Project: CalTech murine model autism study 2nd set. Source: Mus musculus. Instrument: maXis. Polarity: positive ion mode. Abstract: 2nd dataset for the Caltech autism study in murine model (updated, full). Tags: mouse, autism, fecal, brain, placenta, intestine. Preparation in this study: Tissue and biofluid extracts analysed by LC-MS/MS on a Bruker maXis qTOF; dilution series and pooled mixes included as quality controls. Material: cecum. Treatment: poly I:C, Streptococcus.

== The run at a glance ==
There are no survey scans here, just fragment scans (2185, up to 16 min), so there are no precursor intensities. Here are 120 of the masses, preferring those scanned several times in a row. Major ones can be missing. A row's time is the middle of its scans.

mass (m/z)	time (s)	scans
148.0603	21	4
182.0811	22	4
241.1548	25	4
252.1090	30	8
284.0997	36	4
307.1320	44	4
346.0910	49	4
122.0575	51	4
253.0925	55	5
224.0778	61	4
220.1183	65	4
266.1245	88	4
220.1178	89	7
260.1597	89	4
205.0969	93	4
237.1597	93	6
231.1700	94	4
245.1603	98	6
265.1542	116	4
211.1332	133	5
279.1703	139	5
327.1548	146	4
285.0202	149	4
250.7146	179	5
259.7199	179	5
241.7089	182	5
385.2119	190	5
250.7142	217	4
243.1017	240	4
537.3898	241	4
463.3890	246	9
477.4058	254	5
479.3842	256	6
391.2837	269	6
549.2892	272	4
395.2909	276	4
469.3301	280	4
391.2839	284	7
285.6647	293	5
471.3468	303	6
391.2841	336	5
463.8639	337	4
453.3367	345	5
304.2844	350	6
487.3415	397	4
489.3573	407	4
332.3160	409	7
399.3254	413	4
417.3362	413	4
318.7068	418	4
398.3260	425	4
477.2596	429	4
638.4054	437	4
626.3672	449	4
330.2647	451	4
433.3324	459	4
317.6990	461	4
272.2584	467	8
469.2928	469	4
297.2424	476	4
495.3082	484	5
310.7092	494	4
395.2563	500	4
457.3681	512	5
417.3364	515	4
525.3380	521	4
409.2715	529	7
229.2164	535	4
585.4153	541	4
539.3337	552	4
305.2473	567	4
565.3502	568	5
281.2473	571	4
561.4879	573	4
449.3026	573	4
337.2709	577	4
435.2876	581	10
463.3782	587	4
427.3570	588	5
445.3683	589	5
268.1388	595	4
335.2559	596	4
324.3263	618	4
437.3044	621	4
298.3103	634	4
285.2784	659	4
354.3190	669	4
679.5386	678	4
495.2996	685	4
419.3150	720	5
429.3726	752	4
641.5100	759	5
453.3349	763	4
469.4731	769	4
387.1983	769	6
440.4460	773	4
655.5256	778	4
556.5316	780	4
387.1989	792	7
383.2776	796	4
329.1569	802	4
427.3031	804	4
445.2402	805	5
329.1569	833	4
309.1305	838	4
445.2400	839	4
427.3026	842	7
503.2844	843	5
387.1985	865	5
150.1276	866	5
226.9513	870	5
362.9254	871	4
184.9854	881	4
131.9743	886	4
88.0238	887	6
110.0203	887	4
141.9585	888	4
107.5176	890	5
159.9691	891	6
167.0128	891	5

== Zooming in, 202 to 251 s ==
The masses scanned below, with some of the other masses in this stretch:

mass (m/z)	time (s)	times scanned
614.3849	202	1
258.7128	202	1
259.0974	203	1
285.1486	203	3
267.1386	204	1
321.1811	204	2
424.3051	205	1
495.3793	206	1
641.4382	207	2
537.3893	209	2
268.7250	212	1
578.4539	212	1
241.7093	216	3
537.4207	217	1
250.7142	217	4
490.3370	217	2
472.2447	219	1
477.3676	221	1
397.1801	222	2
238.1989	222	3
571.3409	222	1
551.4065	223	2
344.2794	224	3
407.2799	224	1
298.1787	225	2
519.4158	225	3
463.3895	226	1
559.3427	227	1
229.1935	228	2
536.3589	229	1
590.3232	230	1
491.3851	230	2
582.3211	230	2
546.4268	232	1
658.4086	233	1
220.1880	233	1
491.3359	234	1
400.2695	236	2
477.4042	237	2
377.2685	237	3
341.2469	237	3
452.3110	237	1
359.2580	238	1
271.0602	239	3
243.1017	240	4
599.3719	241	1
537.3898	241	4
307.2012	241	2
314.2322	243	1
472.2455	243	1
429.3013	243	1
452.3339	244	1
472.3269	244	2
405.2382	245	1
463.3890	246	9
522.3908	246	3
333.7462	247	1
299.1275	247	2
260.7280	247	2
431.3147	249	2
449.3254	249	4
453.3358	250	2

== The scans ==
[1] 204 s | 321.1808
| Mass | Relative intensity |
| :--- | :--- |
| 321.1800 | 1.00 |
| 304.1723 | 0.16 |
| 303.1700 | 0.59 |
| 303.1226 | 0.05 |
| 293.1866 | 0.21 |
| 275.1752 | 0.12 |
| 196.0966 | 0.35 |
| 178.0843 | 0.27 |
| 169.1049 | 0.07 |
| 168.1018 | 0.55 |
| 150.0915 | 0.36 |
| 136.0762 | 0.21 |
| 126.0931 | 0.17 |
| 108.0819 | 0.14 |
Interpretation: Fragment formulas: 303.1700 C17H23N2O3+, 168.1018 C9H14NO2+. Likely formula C17H24N2O4 ([M+H]+, ion C17H25N2O4+). (p = 0.89)

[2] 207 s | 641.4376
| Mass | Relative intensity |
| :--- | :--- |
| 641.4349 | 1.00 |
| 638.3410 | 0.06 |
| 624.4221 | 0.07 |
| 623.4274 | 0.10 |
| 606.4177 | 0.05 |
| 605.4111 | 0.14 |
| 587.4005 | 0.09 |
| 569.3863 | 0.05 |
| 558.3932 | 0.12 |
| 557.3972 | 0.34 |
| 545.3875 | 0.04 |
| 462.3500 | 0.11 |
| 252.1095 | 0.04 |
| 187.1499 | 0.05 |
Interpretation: Precursor loses H2O to 623.4274.

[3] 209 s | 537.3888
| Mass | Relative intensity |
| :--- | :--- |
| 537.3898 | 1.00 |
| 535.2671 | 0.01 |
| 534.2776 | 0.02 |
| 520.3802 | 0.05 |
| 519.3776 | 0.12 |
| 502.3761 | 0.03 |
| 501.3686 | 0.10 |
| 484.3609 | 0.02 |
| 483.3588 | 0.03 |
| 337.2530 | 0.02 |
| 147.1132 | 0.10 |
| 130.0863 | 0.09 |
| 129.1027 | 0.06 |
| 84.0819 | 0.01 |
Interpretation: Likely formula C30H52N2O6 ([M+H]+, ion C30H53N2O6+). (p = 0.95)

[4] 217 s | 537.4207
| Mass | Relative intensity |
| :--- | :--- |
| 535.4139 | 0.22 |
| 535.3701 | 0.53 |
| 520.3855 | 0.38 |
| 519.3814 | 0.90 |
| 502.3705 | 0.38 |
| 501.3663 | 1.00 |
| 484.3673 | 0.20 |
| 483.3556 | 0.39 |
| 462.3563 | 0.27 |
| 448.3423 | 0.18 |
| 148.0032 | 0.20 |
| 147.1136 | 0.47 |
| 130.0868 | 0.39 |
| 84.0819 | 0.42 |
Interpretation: Small ions: 84.0819 C5H10N+.

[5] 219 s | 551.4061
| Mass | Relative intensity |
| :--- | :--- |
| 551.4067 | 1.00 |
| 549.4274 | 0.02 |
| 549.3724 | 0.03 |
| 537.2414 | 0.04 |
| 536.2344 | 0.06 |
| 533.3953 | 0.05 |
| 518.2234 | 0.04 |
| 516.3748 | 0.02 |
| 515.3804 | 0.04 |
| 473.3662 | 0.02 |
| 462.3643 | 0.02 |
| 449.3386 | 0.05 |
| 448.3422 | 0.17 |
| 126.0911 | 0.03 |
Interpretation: Precursor loses H2O to 533.3953. Ion formula probably C31H55N2O6+. (p = 0.60)

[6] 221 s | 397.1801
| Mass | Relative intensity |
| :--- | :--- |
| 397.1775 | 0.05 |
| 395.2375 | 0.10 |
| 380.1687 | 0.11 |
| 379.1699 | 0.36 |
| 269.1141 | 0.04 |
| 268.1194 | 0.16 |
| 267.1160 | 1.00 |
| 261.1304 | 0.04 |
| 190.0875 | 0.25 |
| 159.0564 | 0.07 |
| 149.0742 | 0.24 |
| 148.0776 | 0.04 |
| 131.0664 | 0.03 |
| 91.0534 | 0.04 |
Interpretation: Peaks explained: 379.1699 C19H27N2O4S+, 267.1160 C13H19N2O2S+, 190.0875 C11H12NO2+. Likely formula C19H28N2O5S ([M+H]+, ion C19H29N2O5S+). (p = 0.97).
Ranked candidates for C19H28N2O5S [M+H]+:
22% CC(C)(CO)C(O)C(=O)NCCC(=O)NCCSC(=O)Cc1ccccc1 (in silico)
78% other

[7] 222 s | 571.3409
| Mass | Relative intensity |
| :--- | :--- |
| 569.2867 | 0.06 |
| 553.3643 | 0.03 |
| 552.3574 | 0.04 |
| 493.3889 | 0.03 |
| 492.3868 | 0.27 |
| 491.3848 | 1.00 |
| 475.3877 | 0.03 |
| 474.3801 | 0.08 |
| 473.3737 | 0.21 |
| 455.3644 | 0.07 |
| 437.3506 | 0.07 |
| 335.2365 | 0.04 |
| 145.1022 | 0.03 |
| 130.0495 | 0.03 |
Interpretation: Precursor loses SO3 to 491.3848. Assigned product ions: 491.3848 C29H51N2O4+, 473.3737 C29H49N2O3+. Ion formula probably C29H51N2O7S+. (p = 0.51)

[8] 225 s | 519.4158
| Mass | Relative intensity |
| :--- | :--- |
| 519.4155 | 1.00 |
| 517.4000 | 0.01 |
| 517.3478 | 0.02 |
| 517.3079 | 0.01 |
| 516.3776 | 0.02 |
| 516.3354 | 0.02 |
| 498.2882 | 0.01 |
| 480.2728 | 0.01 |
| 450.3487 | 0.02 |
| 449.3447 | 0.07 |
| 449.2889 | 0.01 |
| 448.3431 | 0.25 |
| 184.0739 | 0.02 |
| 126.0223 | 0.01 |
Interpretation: Ion formula probably C31H55N2O4+. This ion alone may not settle the call. (p = 0.57)

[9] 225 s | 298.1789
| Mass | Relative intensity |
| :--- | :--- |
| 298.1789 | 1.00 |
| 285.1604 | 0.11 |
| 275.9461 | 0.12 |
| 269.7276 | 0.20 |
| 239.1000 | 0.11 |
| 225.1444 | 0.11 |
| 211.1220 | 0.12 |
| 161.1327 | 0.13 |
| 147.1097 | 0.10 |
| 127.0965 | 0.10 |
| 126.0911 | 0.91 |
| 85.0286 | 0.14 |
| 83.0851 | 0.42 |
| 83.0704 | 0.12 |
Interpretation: Small ions: 161.1327 C12H17+, 85.0286 C4H5O2+, 83.0851 C6H11+. Formula candidates: C19H24NO2+, score 0.09.

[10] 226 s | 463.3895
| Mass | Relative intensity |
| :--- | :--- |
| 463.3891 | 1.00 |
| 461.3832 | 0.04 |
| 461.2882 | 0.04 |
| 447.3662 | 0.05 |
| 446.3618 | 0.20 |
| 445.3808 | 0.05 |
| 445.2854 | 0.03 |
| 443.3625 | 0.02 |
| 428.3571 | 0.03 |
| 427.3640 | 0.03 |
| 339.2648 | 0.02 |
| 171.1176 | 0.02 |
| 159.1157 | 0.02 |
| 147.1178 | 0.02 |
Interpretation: Precursor loses NH3 to 446.3618, H2O to 445.3808. Ion formula probably C28H51N2O3+. (p = 0.84)

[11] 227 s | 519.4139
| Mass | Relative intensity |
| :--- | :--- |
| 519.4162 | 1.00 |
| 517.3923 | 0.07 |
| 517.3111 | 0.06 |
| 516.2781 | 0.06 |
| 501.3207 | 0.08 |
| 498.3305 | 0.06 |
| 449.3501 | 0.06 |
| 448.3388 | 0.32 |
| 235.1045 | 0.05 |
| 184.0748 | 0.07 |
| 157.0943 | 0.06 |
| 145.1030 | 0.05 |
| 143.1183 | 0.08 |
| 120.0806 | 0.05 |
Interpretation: Small ions: 120.0806 C8H10N+.

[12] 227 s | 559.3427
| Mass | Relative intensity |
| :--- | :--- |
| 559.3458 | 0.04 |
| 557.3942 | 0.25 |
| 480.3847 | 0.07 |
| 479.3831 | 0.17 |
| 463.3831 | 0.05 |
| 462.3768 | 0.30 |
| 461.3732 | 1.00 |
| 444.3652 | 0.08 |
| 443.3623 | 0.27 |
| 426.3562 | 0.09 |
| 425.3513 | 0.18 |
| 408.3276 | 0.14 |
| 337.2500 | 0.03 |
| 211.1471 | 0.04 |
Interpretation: Fragment formulas: 479.3831 C28H51N2O4+, 461.3732 C28H49N2O3+, 408.3276 C25H46NOS+. Likely formula C28H50N2O7S ([M+H]+, ion C28H51N2O7S+). (p = 0.91).
Ranked candidates for C28H50N2O7S [M+H]+:
17% CC(CCC(=O)NCCCCN)C1CCC2C3C(O)CC4CC(OS(=O)(=O)O)CCC4(C)C3CC(O)C12C (in silico)
4% CC(CCC(=O)NCCCCN)C1CCC2C3C(O)CC4CC(O)CCC4(C)C3CC(OS(=O)(=O)O)C12C (in silico)
3% CC(CCC(=O)NCCCCN)C1CCC2C3C(OS(=O)(=O)O)CC4CC(O)CCC4(C)C3CC(O)C12C (in silico)
76% other

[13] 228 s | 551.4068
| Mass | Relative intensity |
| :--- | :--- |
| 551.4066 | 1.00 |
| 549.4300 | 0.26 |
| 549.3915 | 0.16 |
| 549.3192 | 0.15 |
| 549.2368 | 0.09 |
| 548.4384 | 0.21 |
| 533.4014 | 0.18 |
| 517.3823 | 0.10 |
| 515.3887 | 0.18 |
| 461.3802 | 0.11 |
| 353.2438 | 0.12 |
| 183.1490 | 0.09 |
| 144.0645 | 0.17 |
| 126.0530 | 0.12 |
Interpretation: Precursor loses 2 H2O to 515.3887.

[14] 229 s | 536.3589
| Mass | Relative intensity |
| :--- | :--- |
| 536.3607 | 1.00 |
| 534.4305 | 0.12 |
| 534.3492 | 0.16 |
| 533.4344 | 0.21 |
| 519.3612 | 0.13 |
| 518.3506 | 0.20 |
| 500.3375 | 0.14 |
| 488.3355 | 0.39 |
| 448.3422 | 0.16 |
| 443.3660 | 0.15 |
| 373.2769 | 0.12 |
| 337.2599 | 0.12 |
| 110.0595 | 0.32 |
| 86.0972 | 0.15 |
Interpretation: Precursor loses H2O to 518.3506, 2 H2O to 500.3375. Small ions: 86.0972 C5H12N+.

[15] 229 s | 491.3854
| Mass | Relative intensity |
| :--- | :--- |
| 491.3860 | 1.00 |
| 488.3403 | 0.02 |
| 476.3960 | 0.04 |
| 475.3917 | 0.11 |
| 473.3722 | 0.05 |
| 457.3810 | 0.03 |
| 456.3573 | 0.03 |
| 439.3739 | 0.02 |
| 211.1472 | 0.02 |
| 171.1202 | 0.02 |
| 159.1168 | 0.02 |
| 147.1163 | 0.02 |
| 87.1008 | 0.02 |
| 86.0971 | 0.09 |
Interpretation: Ion formula probably C29H51N2O4+.

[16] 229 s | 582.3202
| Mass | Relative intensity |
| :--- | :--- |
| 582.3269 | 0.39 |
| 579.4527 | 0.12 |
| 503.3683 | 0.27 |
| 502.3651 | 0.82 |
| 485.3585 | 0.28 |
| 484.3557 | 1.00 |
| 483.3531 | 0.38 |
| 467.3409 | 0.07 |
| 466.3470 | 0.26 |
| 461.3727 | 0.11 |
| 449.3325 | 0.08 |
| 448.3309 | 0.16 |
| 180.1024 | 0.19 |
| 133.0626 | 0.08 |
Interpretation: Precursor loses SO3 to 502.3651. Fragment formulas: 502.3651 C29H48N3O4+, 484.3557 C29H46N3O3+. Likely formula C29H47N3O7S ([M+H]+, ion C29H48N3O7S+). (p = 0.74)

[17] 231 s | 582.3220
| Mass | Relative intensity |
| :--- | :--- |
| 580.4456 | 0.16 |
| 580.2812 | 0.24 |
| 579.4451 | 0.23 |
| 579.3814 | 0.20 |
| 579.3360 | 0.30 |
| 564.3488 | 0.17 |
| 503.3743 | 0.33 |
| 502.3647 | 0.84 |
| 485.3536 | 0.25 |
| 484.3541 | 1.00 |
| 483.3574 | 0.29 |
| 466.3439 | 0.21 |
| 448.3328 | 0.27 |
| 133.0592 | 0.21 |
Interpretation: Precursor loses SO3 to 502.3647. Ion formula probably C29H48N3O7S+. A better scan would help confirm this.

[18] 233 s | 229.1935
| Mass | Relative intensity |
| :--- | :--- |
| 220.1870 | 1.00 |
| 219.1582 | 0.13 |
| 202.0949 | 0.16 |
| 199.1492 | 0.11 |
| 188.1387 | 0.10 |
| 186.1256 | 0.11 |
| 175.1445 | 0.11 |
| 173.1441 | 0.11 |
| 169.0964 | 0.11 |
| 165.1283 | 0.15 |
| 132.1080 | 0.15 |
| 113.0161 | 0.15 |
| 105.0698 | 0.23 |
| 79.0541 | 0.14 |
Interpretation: Small ions: 105.0698 C8H9+, 79.0541 C6H7+.

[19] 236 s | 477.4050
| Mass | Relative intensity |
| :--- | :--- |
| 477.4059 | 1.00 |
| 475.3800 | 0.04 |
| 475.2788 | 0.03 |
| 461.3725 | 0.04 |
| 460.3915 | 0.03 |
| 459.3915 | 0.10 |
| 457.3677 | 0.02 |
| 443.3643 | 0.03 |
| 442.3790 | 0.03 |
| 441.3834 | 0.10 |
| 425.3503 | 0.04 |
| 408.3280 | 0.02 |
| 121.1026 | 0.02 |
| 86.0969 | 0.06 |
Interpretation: Precursor loses 2 H2O to 441.3834. Ion formula probably C29H53N2O3+.

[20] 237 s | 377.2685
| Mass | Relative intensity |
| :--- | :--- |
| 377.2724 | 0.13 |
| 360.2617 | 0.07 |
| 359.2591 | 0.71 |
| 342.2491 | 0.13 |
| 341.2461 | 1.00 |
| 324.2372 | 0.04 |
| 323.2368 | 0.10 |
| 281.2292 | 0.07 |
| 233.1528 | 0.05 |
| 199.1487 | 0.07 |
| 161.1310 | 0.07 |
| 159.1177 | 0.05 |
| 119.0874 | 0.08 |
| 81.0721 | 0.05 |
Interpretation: Precursor loses H2O to 359.2591, 2 H2O to 341.2461. The ion is C23H37O4+. A better scan would help confirm this. (p = 0.93)

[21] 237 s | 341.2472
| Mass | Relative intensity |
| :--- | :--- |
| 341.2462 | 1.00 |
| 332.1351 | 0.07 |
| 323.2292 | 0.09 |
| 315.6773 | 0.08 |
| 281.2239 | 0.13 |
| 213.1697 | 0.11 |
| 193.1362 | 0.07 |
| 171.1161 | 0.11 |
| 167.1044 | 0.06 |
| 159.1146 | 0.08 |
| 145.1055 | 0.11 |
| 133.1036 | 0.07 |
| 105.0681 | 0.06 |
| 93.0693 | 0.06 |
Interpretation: The ion is C23H33O2+.

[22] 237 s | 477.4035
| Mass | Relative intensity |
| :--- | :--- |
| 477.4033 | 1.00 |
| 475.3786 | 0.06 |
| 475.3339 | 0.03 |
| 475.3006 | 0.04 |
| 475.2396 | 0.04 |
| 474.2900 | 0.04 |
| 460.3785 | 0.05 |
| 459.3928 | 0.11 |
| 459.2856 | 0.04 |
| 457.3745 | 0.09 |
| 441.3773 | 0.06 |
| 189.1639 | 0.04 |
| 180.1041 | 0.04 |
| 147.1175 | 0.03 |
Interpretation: Precursor loses NH3 to 460.3785, H2O to 459.3928. Small ions: 147.1175 C11H15+.

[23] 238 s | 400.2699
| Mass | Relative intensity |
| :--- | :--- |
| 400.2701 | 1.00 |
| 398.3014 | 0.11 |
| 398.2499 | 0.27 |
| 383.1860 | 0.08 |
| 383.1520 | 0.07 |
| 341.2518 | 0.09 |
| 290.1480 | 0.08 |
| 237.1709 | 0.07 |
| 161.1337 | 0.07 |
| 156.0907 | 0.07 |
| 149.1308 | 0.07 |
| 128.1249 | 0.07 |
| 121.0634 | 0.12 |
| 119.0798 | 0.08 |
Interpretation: Ion formula probably C21H38NO6+. A better scan would help confirm this.

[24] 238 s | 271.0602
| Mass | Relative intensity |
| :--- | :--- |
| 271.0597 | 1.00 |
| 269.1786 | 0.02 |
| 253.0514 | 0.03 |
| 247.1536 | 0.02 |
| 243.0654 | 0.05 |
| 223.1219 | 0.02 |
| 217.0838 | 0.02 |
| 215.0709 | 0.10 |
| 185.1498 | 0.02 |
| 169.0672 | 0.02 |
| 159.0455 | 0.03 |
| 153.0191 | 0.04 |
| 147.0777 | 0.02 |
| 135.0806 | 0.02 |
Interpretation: Precursor loses CO to 243.0654. Peaks explained: 243.0654 C14H11O4+, 215.0709 C13H11O3+. The ion is C15H11O5+.

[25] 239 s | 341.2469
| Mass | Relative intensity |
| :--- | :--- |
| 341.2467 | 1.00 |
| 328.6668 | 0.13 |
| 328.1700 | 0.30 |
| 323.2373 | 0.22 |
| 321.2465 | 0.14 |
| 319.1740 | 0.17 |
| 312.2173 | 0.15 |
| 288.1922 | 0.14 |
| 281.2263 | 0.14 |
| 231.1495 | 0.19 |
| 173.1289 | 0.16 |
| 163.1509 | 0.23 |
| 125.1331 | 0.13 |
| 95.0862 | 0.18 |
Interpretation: Precursor loses H2O to 323.2373, C2H4O2 to 281.2263. Ion formula probably C23H33O2+. Much of the strong signal is not assigned to this ion.

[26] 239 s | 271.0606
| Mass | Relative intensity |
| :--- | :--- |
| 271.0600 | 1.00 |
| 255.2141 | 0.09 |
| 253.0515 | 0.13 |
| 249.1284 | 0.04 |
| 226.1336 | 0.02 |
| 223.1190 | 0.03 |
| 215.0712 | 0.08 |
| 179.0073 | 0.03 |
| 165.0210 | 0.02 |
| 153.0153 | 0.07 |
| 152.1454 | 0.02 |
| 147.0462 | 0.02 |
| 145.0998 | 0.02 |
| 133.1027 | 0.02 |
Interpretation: Precursor loses H2O to 253.0515. The ion is C15H11O5+.

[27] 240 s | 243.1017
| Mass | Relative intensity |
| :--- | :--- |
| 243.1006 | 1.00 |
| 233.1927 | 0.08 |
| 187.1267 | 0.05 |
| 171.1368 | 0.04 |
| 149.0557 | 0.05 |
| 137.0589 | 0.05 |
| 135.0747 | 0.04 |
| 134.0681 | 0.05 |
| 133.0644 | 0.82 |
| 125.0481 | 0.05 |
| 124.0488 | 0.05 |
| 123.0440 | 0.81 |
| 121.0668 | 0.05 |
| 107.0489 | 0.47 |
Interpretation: Likely formula C15H14O3 ([M+H]+, ion C15H15O3+). A better scan would help confirm this. (p = 0.81).
Ranked candidates for C15H14O3 [M+H]+:
31% Equol, Oc1ccc(C2COc3cc(O)ccc3C2)cc1
3% 3-(3-hydroxyphenyl)-3,4-dihydro-2H-1-benzopyran-7-ol, Oc1cccc(C2COc3cc(O)ccc3C2)c1
66% other

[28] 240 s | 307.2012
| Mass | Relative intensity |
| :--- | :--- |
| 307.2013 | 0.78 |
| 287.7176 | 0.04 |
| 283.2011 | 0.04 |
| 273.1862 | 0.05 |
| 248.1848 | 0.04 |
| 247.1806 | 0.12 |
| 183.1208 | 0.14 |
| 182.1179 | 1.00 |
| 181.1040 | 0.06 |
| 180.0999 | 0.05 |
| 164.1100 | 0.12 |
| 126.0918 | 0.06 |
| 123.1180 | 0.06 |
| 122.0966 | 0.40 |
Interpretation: Precursor loses C2H4O2 to 247.1806. Assigned ions: 247.1806 C15H23N2O+, 182.1179 C10H16NO2+, 126.0918 C7H12NO+, 123.1180 C9H15+, 122.0966 C8H12N+. Likely formula C17H26N2O3 ([M+H]+, ion C17H27N2O3+). (p = 0.77)

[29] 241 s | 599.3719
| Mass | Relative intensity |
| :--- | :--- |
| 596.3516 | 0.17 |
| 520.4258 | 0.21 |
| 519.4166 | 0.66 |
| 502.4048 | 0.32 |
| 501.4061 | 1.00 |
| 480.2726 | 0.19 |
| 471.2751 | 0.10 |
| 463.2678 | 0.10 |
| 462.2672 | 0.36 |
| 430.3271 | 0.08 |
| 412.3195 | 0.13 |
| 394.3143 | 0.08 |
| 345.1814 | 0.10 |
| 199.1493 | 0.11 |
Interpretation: Precursor loses SO3 to 519.4166.

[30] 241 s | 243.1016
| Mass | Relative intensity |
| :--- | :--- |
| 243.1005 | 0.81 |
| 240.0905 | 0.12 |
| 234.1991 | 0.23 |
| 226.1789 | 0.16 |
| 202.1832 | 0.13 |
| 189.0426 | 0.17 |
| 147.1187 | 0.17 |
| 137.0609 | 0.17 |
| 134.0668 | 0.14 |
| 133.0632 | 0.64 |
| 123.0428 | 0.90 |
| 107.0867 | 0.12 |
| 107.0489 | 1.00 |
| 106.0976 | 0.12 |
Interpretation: Assigned product ions: 137.0609 C8H9O2+, 107.0867 C8H11+, 107.0489 C7H7O+. Likely formula C15H14O3 ([M+H]+, ion C15H15O3+).

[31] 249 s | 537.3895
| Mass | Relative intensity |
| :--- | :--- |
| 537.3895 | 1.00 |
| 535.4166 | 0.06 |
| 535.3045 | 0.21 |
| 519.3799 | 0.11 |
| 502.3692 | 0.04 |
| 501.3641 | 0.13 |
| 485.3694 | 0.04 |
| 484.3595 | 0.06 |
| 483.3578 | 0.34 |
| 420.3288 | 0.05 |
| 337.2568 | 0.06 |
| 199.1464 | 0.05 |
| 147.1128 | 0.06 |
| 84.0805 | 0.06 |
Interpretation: Precursor loses H2O to 519.3799, 3 H2O to 483.3578. [M+H]+ of C30H52N2O6; best candidate, uncertain: Lys-CA, CC(CCC(=O)NC(CCCCN)C(=O)O)C1CCC2C3C(O)CC4CC(O)CCC4(C)C3CC(O)C12C. (p = 0.51). Likely class: Steroids and steroid derivatives.
Ranked candidates for C30H52N2O6 [M+H]+:
51% Lys-CA, CC(CCC(=O)NC(CCCCN)C(=O)O)C1CCC2C3C(O)CC4CC(O)CCC4(C)C3CC(O)C12C
49% other

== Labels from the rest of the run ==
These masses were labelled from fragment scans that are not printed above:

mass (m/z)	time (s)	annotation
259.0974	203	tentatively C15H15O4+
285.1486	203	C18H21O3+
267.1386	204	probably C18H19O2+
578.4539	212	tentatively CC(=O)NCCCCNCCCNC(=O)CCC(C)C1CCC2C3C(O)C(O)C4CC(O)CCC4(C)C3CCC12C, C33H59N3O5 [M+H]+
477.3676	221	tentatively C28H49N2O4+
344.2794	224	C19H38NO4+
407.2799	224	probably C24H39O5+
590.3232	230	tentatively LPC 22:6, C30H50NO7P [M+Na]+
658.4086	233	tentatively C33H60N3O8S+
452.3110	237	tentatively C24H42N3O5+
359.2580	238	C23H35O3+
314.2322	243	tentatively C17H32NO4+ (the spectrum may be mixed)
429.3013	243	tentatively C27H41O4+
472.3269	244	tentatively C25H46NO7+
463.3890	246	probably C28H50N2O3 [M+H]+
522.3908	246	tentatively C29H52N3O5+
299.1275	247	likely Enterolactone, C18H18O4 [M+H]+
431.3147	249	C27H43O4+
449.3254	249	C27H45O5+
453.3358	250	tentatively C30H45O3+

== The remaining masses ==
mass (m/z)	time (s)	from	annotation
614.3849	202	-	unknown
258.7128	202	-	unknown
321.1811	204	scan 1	probably C17H24N2O4 [M+H]+
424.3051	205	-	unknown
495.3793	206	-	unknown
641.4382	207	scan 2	unknown
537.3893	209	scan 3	probably C30H52N2O6 [M+H]+
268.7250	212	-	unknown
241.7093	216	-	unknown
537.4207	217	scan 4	unknown
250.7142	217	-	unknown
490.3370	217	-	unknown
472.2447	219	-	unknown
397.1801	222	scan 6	probably C19H28N2O5S [M+H]+
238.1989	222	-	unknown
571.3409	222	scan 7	tentatively C29H51N2O7S+
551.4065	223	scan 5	tentatively C31H55N2O6+
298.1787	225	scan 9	unknown
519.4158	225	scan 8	tentatively C31H55N2O4+
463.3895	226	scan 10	tentatively C28H51N2O3+
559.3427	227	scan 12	probably C28H50N2O7S [M+H]+
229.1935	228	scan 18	unknown
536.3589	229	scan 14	unknown
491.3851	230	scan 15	tentatively C29H51N2O4+
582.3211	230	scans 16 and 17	probably C29H47N3O7S [M+H]+
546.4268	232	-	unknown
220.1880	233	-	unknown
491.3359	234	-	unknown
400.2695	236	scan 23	tentatively C21H38NO6+
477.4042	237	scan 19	tentatively C29H53N2O3+
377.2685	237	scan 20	probably C23H37O4+
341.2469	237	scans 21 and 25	probably C23H33O2+
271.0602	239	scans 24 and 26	probably C15H11O5+
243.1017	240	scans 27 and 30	probably C15H14O3 [M+H]+
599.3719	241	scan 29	unknown
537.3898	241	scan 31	tentatively Lys-CA, C30H52N2O6 [M+H]+
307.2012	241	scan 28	probably C17H26N2O3 [M+H]+
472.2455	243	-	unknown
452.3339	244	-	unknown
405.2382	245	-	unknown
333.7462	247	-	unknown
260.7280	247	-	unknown